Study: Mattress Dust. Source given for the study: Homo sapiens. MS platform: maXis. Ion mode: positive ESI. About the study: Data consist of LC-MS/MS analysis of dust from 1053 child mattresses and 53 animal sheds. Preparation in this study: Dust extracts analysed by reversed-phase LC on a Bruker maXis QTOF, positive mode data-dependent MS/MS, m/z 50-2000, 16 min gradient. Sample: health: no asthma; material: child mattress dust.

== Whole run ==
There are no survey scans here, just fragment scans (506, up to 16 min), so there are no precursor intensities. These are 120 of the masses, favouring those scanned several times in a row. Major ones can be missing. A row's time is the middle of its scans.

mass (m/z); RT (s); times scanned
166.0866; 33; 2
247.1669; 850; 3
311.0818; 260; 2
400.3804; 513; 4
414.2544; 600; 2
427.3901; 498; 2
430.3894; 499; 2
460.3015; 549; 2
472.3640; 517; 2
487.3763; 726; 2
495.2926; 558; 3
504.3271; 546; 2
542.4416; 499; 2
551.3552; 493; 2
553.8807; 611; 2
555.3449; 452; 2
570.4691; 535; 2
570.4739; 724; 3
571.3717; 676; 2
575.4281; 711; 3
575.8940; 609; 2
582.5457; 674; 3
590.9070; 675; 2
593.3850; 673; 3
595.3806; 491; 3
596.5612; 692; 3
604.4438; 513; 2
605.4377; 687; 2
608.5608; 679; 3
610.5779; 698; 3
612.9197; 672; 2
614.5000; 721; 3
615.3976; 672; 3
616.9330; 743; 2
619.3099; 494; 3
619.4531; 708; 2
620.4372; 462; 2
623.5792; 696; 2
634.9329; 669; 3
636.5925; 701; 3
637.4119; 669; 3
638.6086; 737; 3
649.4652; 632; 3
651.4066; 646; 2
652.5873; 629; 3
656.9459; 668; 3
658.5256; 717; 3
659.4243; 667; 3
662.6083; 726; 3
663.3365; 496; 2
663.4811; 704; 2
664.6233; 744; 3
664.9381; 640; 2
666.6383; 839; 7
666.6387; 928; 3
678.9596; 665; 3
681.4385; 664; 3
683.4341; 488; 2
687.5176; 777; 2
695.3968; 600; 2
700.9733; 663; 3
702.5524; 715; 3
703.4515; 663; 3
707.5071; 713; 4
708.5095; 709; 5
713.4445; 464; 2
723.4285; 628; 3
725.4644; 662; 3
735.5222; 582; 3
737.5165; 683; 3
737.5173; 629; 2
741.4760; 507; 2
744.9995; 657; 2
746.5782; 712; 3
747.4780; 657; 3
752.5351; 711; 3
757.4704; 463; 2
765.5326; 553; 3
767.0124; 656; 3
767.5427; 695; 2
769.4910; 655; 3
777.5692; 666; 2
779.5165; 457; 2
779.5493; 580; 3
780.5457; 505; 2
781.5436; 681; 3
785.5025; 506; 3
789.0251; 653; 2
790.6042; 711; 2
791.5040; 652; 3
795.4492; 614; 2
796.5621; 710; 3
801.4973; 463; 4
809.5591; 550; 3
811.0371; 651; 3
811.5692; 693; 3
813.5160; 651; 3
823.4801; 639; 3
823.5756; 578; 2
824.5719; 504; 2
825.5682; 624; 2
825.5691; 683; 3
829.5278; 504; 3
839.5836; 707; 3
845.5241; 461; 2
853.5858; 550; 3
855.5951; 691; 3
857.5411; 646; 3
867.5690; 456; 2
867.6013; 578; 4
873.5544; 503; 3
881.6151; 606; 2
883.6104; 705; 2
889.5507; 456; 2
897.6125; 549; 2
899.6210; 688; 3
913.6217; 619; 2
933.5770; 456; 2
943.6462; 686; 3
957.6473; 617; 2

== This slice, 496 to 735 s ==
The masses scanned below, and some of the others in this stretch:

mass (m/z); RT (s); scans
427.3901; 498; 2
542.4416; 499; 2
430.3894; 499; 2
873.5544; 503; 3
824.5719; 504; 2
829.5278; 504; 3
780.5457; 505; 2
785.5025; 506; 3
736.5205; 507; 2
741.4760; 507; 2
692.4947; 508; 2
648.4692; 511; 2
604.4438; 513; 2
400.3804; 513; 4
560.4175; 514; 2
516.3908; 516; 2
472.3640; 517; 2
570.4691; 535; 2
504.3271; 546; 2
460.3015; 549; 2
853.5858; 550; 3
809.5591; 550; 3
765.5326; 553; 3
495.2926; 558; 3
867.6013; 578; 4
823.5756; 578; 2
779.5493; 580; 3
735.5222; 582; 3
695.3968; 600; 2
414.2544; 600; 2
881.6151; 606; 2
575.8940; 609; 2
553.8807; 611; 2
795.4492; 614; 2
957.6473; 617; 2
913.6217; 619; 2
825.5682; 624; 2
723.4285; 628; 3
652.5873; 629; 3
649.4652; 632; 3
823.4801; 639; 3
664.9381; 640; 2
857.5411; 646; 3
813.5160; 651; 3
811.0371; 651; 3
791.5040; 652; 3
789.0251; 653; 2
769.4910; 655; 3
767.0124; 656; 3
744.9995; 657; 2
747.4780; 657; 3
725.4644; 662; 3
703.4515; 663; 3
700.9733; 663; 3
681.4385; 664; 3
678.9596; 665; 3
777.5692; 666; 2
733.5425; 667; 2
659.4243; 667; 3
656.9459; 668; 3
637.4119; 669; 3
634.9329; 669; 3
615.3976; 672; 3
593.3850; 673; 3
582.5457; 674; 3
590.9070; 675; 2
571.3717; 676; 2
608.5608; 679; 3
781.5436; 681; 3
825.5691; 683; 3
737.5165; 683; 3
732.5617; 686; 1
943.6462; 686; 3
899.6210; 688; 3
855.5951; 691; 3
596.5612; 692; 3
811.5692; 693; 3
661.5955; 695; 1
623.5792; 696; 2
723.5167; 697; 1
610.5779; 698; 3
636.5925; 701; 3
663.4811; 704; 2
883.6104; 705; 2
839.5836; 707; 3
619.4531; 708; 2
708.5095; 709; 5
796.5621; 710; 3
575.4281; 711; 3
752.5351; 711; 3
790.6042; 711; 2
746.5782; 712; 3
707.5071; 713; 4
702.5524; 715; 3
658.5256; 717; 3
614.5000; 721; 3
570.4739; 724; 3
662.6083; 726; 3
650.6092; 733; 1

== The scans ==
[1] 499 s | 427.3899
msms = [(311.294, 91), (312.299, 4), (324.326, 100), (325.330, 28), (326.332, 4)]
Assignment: [M+H]+ of C25H50N2O3; a weak lead is carboxymethyl-dimethyl-[3-(octadecanoylamino)propyl]azanium, CCCCCCCCCCCCCCCCCC(=O)NCCC[N+](C)(C)CC(=O)[O-] or something close to it. (p = 0.53).
Peaks: 311.294 C20H39O2+; 324.326 C21H42NO+

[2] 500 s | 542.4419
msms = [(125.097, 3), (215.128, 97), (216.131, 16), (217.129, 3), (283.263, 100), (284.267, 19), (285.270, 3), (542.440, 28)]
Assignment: Best ion formula, uncertain: C31H60NO6+. (p = 0.67).
Peaks: 215.128 C11H19O4+; 283.263 C18H35O2+; 542.440 C31H60NO6+ precursor
Candidates for C31H60NO6 [M]+, with the chance of each: CCCCCCCCCCCCCCCC(=O)OCC[N+](C)(C)CCOC(=O)CCCCCCCC(=O)O (in silico): 0.15; something else: 0.85

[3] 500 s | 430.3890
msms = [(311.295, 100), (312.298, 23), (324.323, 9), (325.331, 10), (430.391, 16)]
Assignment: [M]+ of C25H52NO4; a weak lead is bis(2-hydroxyethyl)-methyl-(2-octadecanoyloxyethyl)azanium, CCCCCCCCCCCCCCCCCC(=O)OCC[N+](C)(CCO)CCO or something close to it. (p = 0.61).
Peaks: 311.295 C20H39O2+; 324.323 C21H42NO+; 430.391 C25H52NO4+ precursor

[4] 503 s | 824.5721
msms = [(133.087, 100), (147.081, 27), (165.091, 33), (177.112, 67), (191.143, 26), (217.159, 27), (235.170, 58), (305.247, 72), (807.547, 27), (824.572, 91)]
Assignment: Mass differences fit NH3 to 807.547. Formula: undetermined. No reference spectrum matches.

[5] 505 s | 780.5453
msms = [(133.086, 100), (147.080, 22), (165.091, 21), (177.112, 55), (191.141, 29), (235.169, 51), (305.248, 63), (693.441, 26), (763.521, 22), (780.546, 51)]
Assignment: Likely CCC(C)(C)c1ccc(OCCOCCOCCOCCOCCOCCOCCOCCOCCOCCOCCOCCO)c(C(C)(C)CC)c1 (C40H74O13, [M+NH4]+). (p = 0.71).
Peaks: 147.080 C10H11O+; 165.091 C10H13O2+; 191.141 C13H19O+; 235.169 C15H23O2+; 305.248 C20H33O2+ from *CCOCCOc1ccc(C(C)(C)CC)cc1C(C)(C)CC; 693.441 C35H65O13+; 763.521 C40H75O13+; 780.546 C40H78NO13+ precursor
Candidates for C40H74O13 [M+NH4]+, with the chance of each: CCC(C)(C)c1ccc(OCCOCCOCCOCCOCCOCCOCCOCCOCCOCCOCCOCCO)c(C(C)(C)CC)c1: 0.71; something else: 0.29

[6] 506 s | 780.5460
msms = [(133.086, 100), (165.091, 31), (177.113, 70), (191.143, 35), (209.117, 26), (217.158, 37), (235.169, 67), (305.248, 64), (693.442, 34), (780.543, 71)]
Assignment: Likely CCC(C)(C)c1ccc(OCCOCCOCCOCCOCCOCCOCCOCCOCCOCCOCCOCCO)c(C(C)(C)CC)c1 (C40H74O13, [M+NH4]+). (p = 0.71).
Peaks: 165.091 C10H13O2+; 191.143 C13H19O+; 209.117 C12H17O3+; 217.158 C15H21O+; 235.169 C15H23O2+; 305.248 C20H33O2+ from *CCOCCOc1ccc(C(C)(C)CC)cc1C(C)(C)CC; 693.442 C35H65O13+; 780.543 C40H78NO13+ precursor
Candidates for C40H74O13 [M+NH4]+, with the chance of each: CCC(C)(C)c1ccc(OCCOCCOCCOCCOCCOCCOCCOCCOCCOCCOCCOCCO)c(C(C)(C)CC)c1: 0.71; something else: 0.29

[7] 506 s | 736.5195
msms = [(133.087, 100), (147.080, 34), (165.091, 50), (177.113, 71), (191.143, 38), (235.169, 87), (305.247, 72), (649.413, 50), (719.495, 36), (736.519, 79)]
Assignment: Mass differences fit NH3 to 719.495. Ranked ion formulas (unconfirmed): C38H74NO12+, score 0.40; C45H70NO7+, score 0.14; C44H70N3O6+, score 0.09. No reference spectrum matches.

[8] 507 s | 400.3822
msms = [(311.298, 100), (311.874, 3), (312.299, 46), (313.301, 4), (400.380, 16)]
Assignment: [M]+ of C24H50NO3; a weak lead is 2-hydroxyethyl-dimethyl-(2-octadecanoyloxyethyl)azanium, CCCCCCCCCCCCCCCCCC(=O)OCC[N+](C)(C)CCO or something close to it. (p = 0.59).
Peaks: 311.298 C20H39O2+; 400.380 C24H50NO3+ precursor

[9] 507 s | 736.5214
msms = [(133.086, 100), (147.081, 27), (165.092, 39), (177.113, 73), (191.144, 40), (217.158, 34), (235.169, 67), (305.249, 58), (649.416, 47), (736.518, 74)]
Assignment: Ranked ion formulas (unconfirmed): C38H74NO12+, score 0.41; C44H70N3O6+, score 0.13. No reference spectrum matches.

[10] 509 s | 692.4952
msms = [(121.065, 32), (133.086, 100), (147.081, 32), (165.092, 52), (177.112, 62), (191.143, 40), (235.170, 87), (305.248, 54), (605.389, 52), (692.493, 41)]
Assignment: Ion formula C36H70NO11+; adduct and structure open. (p = 0.93).
Peaks: 121.065 C8H9O+; 147.081 C10H11O+; 165.092 C10H13O2+; 191.143 C13H19O+; 235.170 C15H23O2+; 305.248 C20H33O2+; 605.389 C31H57O11+; 692.493 C36H70NO11+ precursor

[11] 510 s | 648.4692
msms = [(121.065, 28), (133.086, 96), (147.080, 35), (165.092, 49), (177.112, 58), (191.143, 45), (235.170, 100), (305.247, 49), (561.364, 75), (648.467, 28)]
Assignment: Tentatively CCC(C)(C)c1ccc(OCCOCCOCCOCCOCCOCCOCCOCCOCCO)c(C(C)(C)CC)c1 (C34H62O10, [M+NH4]+). (p = 0.69).
Peaks: 121.065 C8H9O+; 147.080 C10H11O+; 165.092 C10H13O2+; 191.143 C13H19O+; 235.170 C15H23O2+; 305.247 C20H33O2+; 561.364 C29H53O10+; 648.467 C34H66NO10+ precursor
Candidates for C34H62O10 [M+NH4]+, with the chance of each: CCC(C)(C)c1ccc(OCCOCCOCCOCCOCCOCCOCCOCCOCCO)c(C(C)(C)CC)c1: 0.69; something else: 0.31

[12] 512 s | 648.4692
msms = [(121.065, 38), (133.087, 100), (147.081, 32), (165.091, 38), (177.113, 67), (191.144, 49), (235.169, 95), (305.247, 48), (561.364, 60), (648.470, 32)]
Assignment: Tentatively CCC(C)(C)c1ccc(OCCOCCOCCOCCOCCOCCOCCOCCOCCO)c(C(C)(C)CC)c1 (C34H62O10, [M+NH4]+). (p = 0.69).
Peaks: 121.065 C8H9O+; 147.081 C10H11O+; 165.091 C10H13O2+; 191.144 C13H19O+; 235.169 C15H23O2+; 305.247 C20H33O2+; 561.364 C29H53O10+; 648.470 C34H66NO10+ precursor
Candidates for C34H62O10 [M+NH4]+, with the chance of each: CCC(C)(C)c1ccc(OCCOCCOCCOCCOCCOCCOCCOCCOCCO)c(C(C)(C)CC)c1: 0.69; something else: 0.31

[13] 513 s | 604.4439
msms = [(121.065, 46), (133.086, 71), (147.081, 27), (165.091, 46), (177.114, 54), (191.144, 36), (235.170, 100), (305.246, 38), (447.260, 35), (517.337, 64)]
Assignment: C32H62NO9+; most likely C32H58O9 as [M+NH4]+. No structure assigned. (p = 0.96). Likely class: Benzene and substituted derivatives.
Peaks: 121.065 C8H9O+; 147.081 C10H11O+; 165.091 C10H13O2+; 191.144 C13H19O+; 235.170 C15H23O2+; 305.246 C20H33O2+; 447.260 C22H39O9+; 517.337 C27H49O9+
Candidates for C32H58O9 [M+NH4]+, with the chance of each: CCC(C)(C)c1ccc(OCCOCCOCCOCCOCCOCCOCCOCCO)c(C(C)(C)CC)c1 (in silico): 0.18; something else: 0.82

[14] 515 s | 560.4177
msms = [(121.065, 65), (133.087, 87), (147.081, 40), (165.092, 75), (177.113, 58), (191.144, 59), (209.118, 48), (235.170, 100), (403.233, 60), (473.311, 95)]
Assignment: Ion formula C30H58NO8+; adduct and structure open. (p = 0.99). Likely class: Benzene and substituted derivatives.
Peaks: 121.065 C8H9O+; 147.081 C10H11O+; 165.092 C10H13O2+; 191.144 C13H19O+; 209.118 C12H17O3+; 235.170 C15H23O2+; 403.233 C20H35O8+; 473.311 C25H45O8+

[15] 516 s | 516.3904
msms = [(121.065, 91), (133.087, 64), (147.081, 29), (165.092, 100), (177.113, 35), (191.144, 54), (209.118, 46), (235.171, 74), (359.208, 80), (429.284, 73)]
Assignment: C28H54NO7+; most likely C28H50O7 as [M+NH4]+. No structure assigned. (p = 0.96).
Peaks: 121.065 C8H9O+; 147.081 C10H11O+; 165.092 C10H13O2+; 191.144 C13H19O+; 209.118 C12H17O3+; 235.171 C15H23O2+; 359.208 C18H31O7+; 429.284 C23H41O7+
Candidates for C28H50O7 [M+NH4]+, with the chance of each: CCC(C)(C)c1ccc(OCCOCCOCCOCCOCCOCCO)c(C(C)(C)CC)c1 (in silico): 0.21; something else: 0.79

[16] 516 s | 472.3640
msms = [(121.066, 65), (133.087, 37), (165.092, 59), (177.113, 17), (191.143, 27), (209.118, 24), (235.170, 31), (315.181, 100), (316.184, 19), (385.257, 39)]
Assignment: Best ion formula, uncertain: C26H50NO6+. (p = 0.51).
Peaks: 121.066 C8H9O+; 165.092 C10H13O2+; 191.143 C13H19O+; 209.118 C12H17O3+; 235.170 C15H23O2+; 315.181 C16H27O6+; 385.257 C21H37O6+

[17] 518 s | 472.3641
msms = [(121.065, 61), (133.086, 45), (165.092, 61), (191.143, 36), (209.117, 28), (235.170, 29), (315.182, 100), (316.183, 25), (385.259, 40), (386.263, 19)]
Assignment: Best ion formula, uncertain: C26H50NO6+. (p = 0.51).
Peaks: 121.065 C8H9O+; 165.092 C10H13O2+; 191.143 C13H19O+; 209.117 C12H17O3+; 235.170 C15H23O2+; 315.182 C16H27O6+; 385.259 C21H37O6+

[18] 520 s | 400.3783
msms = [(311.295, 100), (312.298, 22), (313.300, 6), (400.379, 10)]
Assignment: [M]+ of C24H50NO3; a weak lead is 2-hydroxyethyl-dimethyl-(2-octadecanoyloxyethyl)azanium, CCCCCCCCCCCCCCCCCC(=O)OCC[N+](C)(C)CCO or something close to it. (p = 0.59).
Peaks: 311.295 C20H39O2+; 400.379 C24H50NO3+ precursor

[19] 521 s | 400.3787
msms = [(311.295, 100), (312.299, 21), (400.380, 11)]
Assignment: [M]+ of C24H50NO3; a weak lead is 2-hydroxyethyl-dimethyl-(2-octadecanoyloxyethyl)azanium, CCCCCCCCCCCCCCCCCC(=O)OCC[N+](C)(C)CCO or something close to it. (p = 0.59).
Peaks: 311.295 C20H39O2+; 400.380 C24H50NO3+ precursor

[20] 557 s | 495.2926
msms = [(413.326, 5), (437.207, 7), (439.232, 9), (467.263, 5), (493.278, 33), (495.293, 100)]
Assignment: Mass differences fit C2H4 to 467.263, C4H8 to 439.232. Formula: undetermined. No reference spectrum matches.

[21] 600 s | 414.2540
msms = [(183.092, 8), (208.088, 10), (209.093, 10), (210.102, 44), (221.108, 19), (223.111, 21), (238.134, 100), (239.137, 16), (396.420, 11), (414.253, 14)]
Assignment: [M+H]+ of C27H31N3O; a weak lead is CCN(CCOc1ccc(C2CCCCC2)cc1)c1ccc(C=C(C#N)C#N)c(C)c1 or something close to it. (p = 0.51).
Peaks: 183.092 C12H11N2+; 208.088 C13H10N3+; 210.102 C13H12N3+; 221.108 C15H13N2+; 223.111 C16H15O+; 238.134 C15H16N3+; 414.253 C27H32N3O+ precursor
Candidates for C27H31N3O [M+H]+, with the chance of each: CCN(CCOc1ccc(C2CCCCC2)cc1)c1ccc(C=C(C#N)C#N)c(C)c1: 0.39; CCN(CCOc1ccccc1C1CCCCC1)c1ccc(C=C(C#N)C#N)c(C)c1: 0.16; something else: 0.45

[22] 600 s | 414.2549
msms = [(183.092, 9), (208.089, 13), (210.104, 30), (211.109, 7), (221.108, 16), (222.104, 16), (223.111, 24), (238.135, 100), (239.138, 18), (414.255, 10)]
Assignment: [M+H]+ of C27H31N3O; a weak lead is CCN(CCOc1ccc(C2CCCCC2)cc1)c1ccc(C=C(C#N)C#N)c(C)c1 or something close to it. (p = 0.51).
Peaks: 183.092 C12H11N2+; 210.104 C13H12N3+; 221.108 C15H13N2+; 222.104 C14H12N3+; 223.111 C16H15O+; 238.135 C15H16N3+; 414.255 C27H32N3O+ precursor
Candidates for C27H31N3O [M+H]+, with the chance of each: CCN(CCOc1ccc(C2CCCCC2)cc1)c1ccc(C=C(C#N)C#N)c(C)c1: 0.39; CCN(CCOc1ccccc1C1CCCCC1)c1ccc(C=C(C#N)C#N)c(C)c1: 0.16; something else: 0.45

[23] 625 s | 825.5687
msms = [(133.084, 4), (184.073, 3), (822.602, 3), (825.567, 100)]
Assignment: Best ion formula, uncertain: C45H82N2O9P+.

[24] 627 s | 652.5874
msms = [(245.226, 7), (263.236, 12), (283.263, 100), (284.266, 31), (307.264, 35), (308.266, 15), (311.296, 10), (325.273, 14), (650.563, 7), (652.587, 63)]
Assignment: C40H78NO5+; most likely C40H74O5 as [M+NH4]+. No structure assigned. (p = 0.74).
Peaks: 245.226 C18H29+; 263.236 C18H31O+; 283.263 C18H35O2+; 307.264 C20H35O2+; 311.296 C20H39O2+; 325.273 C20H37O3+; 652.587 C40H78NO5+ precursor
Candidates for C40H74O5 [M+NH4]+, with the chance of each: CCCCCC=CCC=CCCCCCCCC(=O)OCCOCCOC(=O)CCCCCCCCCCCCCCCCC (in silico): 0.16; something else: 0.84

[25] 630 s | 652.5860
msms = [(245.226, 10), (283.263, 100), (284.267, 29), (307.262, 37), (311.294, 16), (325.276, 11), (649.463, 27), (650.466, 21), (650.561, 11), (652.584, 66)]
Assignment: C40H78NO5+; most likely C40H74O5 as [M+NH4]+. No structure assigned. (p = 0.73).
Peaks: 245.226 C18H29+; 283.263 C18H35O2+; 307.262 C20H35O2+; 311.294 C20H39O2+; 325.276 C20H37O3+; 652.584 C40H78NO5+ precursor
Candidates for C40H74O5 [M+NH4]+, with the chance of each: CCCCCC=CCC=CCCCCCCCC(=O)OCCOCCOC(=O)CCCCCCCCCCCCCCCCC (in silico): 0.16; something else: 0.84

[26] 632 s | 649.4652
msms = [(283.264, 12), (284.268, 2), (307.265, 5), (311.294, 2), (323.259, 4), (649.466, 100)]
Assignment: Ranked ion formulas (unconfirmed): C38H65O8+, score 0.17. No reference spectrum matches.

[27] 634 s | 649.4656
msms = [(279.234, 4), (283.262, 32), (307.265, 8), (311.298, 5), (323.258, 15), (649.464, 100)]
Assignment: Ranked ion formulas (unconfirmed): C38H65O8+, score 0.23. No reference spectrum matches.

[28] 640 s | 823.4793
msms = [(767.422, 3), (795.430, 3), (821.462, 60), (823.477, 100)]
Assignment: Best ion formula, uncertain: C42H72NaO14+.

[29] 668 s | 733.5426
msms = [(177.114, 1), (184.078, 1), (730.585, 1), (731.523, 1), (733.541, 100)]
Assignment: Ion formula C38H78NaO11+; adduct and structure open. Another ion of the same compound would help confirm this.

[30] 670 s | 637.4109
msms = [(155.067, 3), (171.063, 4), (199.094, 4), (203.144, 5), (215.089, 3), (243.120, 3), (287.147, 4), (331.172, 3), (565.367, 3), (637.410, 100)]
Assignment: Formula: undetermined. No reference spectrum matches.

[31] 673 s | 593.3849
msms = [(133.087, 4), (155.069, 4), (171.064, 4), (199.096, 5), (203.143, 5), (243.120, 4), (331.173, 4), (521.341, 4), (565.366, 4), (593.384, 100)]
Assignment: Formula: undetermined. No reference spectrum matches.

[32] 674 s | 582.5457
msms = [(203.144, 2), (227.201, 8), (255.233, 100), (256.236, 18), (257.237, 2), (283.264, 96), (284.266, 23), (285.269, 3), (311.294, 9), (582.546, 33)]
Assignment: Best ion formula, uncertain: C36H72NO4+. (p = 0.82). Likely class: Fatty Acyls.
Peaks: 227.201 C14H27O2+; 255.233 C16H31O2+; 283.264 C18H35O2+; 311.294 C20H39O2+; 582.546 C36H72NO4+ precursor

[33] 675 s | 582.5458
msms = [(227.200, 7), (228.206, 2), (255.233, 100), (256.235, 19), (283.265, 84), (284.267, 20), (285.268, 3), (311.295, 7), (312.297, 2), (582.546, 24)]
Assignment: Best ion formula, uncertain: C36H72NO4+. (p = 0.82). Likely class: Fatty Acyls.
Peaks: 227.200 C14H27O2+; 255.233 C16H31O2+; 283.265 C18H35O2+; 311.295 C20H39O2+; 582.546 C36H72NO4+ precursor

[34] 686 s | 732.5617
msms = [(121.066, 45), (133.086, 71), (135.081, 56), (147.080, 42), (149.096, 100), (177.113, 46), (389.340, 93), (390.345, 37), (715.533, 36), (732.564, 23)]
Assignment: Best ion formula, uncertain: C40H78NO10+. (p = 0.61).
Peaks: 121.066 C8H9O+; 135.081 C9H11O+; 147.080 C10H11O+; 149.096 C10H13O+; 389.340 C26H45O2+; 715.533 C40H75O10+; 732.564 C40H78NO10+ precursor
Candidates for C40H74O10 [M+NH4]+, with the chance of each: CCCCCCCCOCCOCCOCCOCCOCCOCCOCCOCCOCCOc1ccc(CCCCCCCC)cc1: 0.20; something else: 0.80

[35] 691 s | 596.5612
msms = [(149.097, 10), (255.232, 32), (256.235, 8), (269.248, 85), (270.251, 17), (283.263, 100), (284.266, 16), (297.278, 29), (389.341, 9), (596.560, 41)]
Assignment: Ion formula C37H74NO4+; adduct and structure open. (p = 0.93).
Peaks: 149.097 C10H13O+; 255.232 C16H31O2+; 269.248 C17H33O2+; 283.263 C18H35O2+; 297.278 C19H37O2+; 596.560 C37H74NO4+ precursor

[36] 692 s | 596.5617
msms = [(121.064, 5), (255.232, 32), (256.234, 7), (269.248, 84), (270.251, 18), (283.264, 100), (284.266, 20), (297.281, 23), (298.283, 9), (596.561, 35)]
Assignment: Ion formula C37H74NO4+; adduct and structure open. (p = 0.93).
Peaks: 121.064 C8H9O+; 255.232 C16H31O2+; 269.248 C17H33O2+; 283.264 C18H35O2+; 297.281 C19H37O2+; 596.561 C37H74NO4+ precursor

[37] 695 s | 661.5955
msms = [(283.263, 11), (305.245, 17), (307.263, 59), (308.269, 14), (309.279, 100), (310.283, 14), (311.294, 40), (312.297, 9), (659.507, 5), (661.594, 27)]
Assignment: Ranked ion formulas (unconfirmed): C46H77O2+, score 0.25. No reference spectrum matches.

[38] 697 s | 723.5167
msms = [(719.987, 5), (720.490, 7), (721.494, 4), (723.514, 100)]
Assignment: Best ion formula, uncertain: C38H76O10P+.

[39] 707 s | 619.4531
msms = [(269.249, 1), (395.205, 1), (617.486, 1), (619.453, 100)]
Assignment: Best ion formula, uncertain: C35H64NaO7+. (p = 0.54).
Peaks: 269.249 C17H33O2+; 395.205 C19H32NaO7+; 619.453 C35H64NaO7+ precursor
Candidates for C35H64O7 [M+Na]+, with the chance of each: Annonacin, CCCCCCCCCCCCC(O)C1CCC(C(O)CCCCC(O)CCCCCC(O)CC2=CC(C)OC2=O)O1: 0.11; something else: 0.89

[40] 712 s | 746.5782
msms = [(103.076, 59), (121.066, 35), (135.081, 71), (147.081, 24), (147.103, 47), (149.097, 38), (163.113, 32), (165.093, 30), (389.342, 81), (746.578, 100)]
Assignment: Ranked ion formulas (unconfirmed): C41H80NO10+, score 0.56. Under C41H80NO10+: fragment formulas: 389.342 C26H45O2+, 165.093 C10H13O2+, 163.113 C11H15O+, 149.097 C10H13O+, 147.103 C7H15O3+, 147.081 C10H11O+, 135.081 C9H11O+, 121.066 C8H9O+, 103.076 C5H11O2+. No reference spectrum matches.

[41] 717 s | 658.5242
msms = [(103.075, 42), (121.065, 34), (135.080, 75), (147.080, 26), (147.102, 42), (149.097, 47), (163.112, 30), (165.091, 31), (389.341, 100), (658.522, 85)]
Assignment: Formula: undetermined. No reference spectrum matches.

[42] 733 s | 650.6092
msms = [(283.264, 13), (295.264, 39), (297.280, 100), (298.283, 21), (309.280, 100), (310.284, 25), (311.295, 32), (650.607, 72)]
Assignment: Best ion formula, uncertain: C41H80NO4+. Another ion of the same compound would help confirm this. (p = 0.51).
Peaks: 283.264 C18H35O2+; 295.264 C19H35O2+; 297.280 C19H37O2+; 309.280 C20H37O2+; 311.295 C20H39O2+; 650.607 C41H80NO4+ precursor

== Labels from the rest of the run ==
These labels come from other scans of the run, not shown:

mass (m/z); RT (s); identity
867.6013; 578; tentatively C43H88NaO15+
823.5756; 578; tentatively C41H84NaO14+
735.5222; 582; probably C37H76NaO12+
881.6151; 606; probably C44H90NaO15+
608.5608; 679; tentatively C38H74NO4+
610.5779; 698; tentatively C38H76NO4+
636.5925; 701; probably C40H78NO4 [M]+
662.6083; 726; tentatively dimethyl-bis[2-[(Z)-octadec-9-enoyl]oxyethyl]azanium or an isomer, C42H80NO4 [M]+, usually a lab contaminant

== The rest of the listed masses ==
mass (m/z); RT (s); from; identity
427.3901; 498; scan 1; tentatively carboxymethyl-dimethyl-[3-(octadecanoylamino)propyl]azanium or an isomer, C25H50N2O3 [M+H]+, usually a lab contaminant
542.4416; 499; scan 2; tentatively C31H60NO6+
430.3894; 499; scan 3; tentatively bis(2-hydroxyethyl)-methyl-(2-octadecanoyloxyethyl)azanium or an isomer, C25H52NO4 [M]+, usually a lab contaminant
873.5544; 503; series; probably a PEG-type polymer or detergent, in a series 44.026 Da apart in neutral mass
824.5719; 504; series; probably a PEG-type polymer or detergent, in a series 44.026 Da apart in neutral mass
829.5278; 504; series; probably a PEG-type polymer or detergent, in a series 44.026 Da apart in neutral mass
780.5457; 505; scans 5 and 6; likely CCC(C)(C)c1ccc(OCCOCCOCCOCCOCCOCCOCCOCCOCCOCCOCCOCCO)c(C(C)(C)CC)c1, C40H74O13 [M+NH4]+, usually a lab contaminant
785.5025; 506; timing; probably [M+Na]+ of the molecule that gives 780.5457 (C40H74O13), usually a lab contaminant
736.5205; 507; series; probably a PEG-type polymer or detergent, in a series 44.026 Da apart in neutral mass
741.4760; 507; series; probably a PEG-type polymer or detergent, in a series 44.026 Da apart in neutral mass
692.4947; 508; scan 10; C36H70NO11+, in a PEG-type series, so probably a contaminant
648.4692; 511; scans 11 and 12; tentatively CCC(C)(C)c1ccc(OCCOCCOCCOCCOCCOCCOCCOCCOCCO)c(C(C)(C)CC)c1, C34H62O10 [M+NH4]+, usually a lab contaminant
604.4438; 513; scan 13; probably C32H58O9 [M+NH4]+, in a PEG-type series, so probably a contaminant
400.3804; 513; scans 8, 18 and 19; tentatively 2-hydroxyethyl-dimethyl-(2-octadecanoyloxyethyl)azanium or an isomer, C24H50NO3 [M]+, usually a lab contaminant
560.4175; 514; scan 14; C30H58NO8+, in a PEG-type series, so probably a contaminant
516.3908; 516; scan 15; probably C28H50O7 [M+NH4]+, in a PEG-type series, so probably a contaminant
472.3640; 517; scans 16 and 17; tentatively C26H50NO6+, in a PEG-type series, so probably a contaminant
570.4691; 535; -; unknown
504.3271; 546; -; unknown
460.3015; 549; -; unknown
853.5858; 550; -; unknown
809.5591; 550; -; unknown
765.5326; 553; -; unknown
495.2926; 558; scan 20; unknown
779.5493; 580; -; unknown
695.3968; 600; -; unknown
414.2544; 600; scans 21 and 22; tentatively CCN(CCOc1ccc(C2CCCCC2)cc1)c1ccc(C=C(C#N)C#N)c(C)c1 or an isomer, C27H31N3O [M+H]+
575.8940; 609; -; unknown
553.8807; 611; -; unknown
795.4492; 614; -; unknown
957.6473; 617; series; probably a PEG-type polymer or detergent, in a series 44.026 Da apart in neutral mass
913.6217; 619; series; probably a PEG-type polymer or detergent, in a series 44.026 Da apart in neutral mass
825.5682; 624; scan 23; tentatively C45H82N2O9P+
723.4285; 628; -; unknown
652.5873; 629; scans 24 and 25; probably C40H74O5 [M+NH4]+
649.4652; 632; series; probably a PEG-type polymer or detergent, in a series 44.026 Da apart in neutral mass
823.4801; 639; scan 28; tentatively C42H72NaO14+
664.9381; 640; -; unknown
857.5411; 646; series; probably a PEG-type polymer or detergent, in a series 44.026 Da apart in neutral mass
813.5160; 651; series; probably a PEG-type polymer or detergent, in a series 44.026 Da apart in neutral mass
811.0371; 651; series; probably a PEG-type polymer or detergent, in a series 44.026 Da apart in neutral mass
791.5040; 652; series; probably a PEG-type polymer or detergent, in a series 44.026 Da apart in neutral mass
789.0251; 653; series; probably a PEG-type polymer or detergent, in a series 44.026 Da apart in neutral mass
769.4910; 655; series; probably a PEG-type polymer or detergent, in a series 44.026 Da apart in neutral mass
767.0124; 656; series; probably a PEG-type polymer or detergent, in a series 44.026 Da apart in neutral mass
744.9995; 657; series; probably a PEG-type polymer or detergent, in a series 44.026 Da apart in neutral mass
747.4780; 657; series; probably a PEG-type polymer or detergent, in a series 44.026 Da apart in neutral mass
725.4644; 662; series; probably a PEG-type polymer or detergent, in a series 44.026 Da apart in neutral mass
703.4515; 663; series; probably a PEG-type polymer or detergent, in a series 44.026 Da apart in neutral mass
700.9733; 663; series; probably a PEG-type polymer or detergent, in a series 44.026 Da apart in neutral mass
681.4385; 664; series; probably a PEG-type polymer or detergent, in a series 44.026 Da apart in neutral mass
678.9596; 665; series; probably a PEG-type polymer or detergent, in a series 44.026 Da apart in neutral mass
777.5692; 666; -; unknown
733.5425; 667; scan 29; probably C38H78NaO11+
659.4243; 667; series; probably a PEG-type polymer or detergent, in a series 44.026 Da apart in neutral mass
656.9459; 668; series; probably a PEG-type polymer or detergent, in a series 44.026 Da apart in neutral mass
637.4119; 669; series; probably a PEG-type polymer or detergent, in a series 44.026 Da apart in neutral mass
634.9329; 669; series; probably a PEG-type polymer or detergent, in a series 44.026 Da apart in neutral mass
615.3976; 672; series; probably a PEG-type polymer or detergent, in a series 44.026 Da apart in neutral mass
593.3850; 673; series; probably a PEG-type polymer or detergent, in a series 44.026 Da apart in neutral mass
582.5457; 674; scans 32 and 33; tentatively C36H72NO4+
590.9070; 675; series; probably a PEG-type polymer or detergent, in a series 44.026 Da apart in neutral mass
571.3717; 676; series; probably a PEG-type polymer or detergent, in a series 44.026 Da apart in neutral mass
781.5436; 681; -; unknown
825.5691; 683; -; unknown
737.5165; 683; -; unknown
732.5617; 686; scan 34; tentatively C40H78NO10+
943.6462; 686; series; probably a PEG-type polymer or detergent, in a series 44.026 Da apart in neutral mass
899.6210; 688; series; probably a PEG-type polymer or detergent, in a series 44.026 Da apart in neutral mass
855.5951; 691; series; probably a PEG-type polymer or detergent, in a series 44.026 Da apart in neutral mass
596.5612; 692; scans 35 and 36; C37H74NO4+
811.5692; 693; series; probably a PEG-type polymer or detergent, in a series 44.026 Da apart in neutral mass
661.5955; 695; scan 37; unknown
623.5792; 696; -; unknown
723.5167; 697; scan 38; tentatively C38H76O10P+, in a PEG-type series, so probably a contaminant
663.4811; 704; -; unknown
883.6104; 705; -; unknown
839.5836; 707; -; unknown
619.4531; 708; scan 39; tentatively C35H64NaO7+
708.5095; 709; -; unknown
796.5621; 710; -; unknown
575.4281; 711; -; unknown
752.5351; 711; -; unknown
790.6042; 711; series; probably a PEG-type polymer or detergent, in a series 44.026 Da apart in neutral mass
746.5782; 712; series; probably a PEG-type polymer or detergent, in a series 44.026 Da apart in neutral mass
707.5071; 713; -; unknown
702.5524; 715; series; probably a PEG-type polymer or detergent, in a series 44.026 Da apart in neutral mass
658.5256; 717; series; probably a PEG-type polymer or detergent, in a series 44.026 Da apart in neutral mass
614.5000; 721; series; probably a PEG-type polymer or detergent, in a series 44.026 Da apart in neutral mass
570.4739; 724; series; probably a PEG-type polymer or detergent, in a series 44.026 Da apart in neutral mass
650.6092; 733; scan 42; tentatively C41H80NO4+

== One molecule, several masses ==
- At 505 s, 2 masses probably come from one molecule, likely CCC(C)(C)c1ccc(OCCOCCOCCOCCOCCOCCOCCOCCOCCOCCOCCOCCO)c(C(C)(C)CC)c1 (C40H74O13), usually a lab contaminant: 780.5457 [M+NH4]+ and 785.5025 [M+Na]+.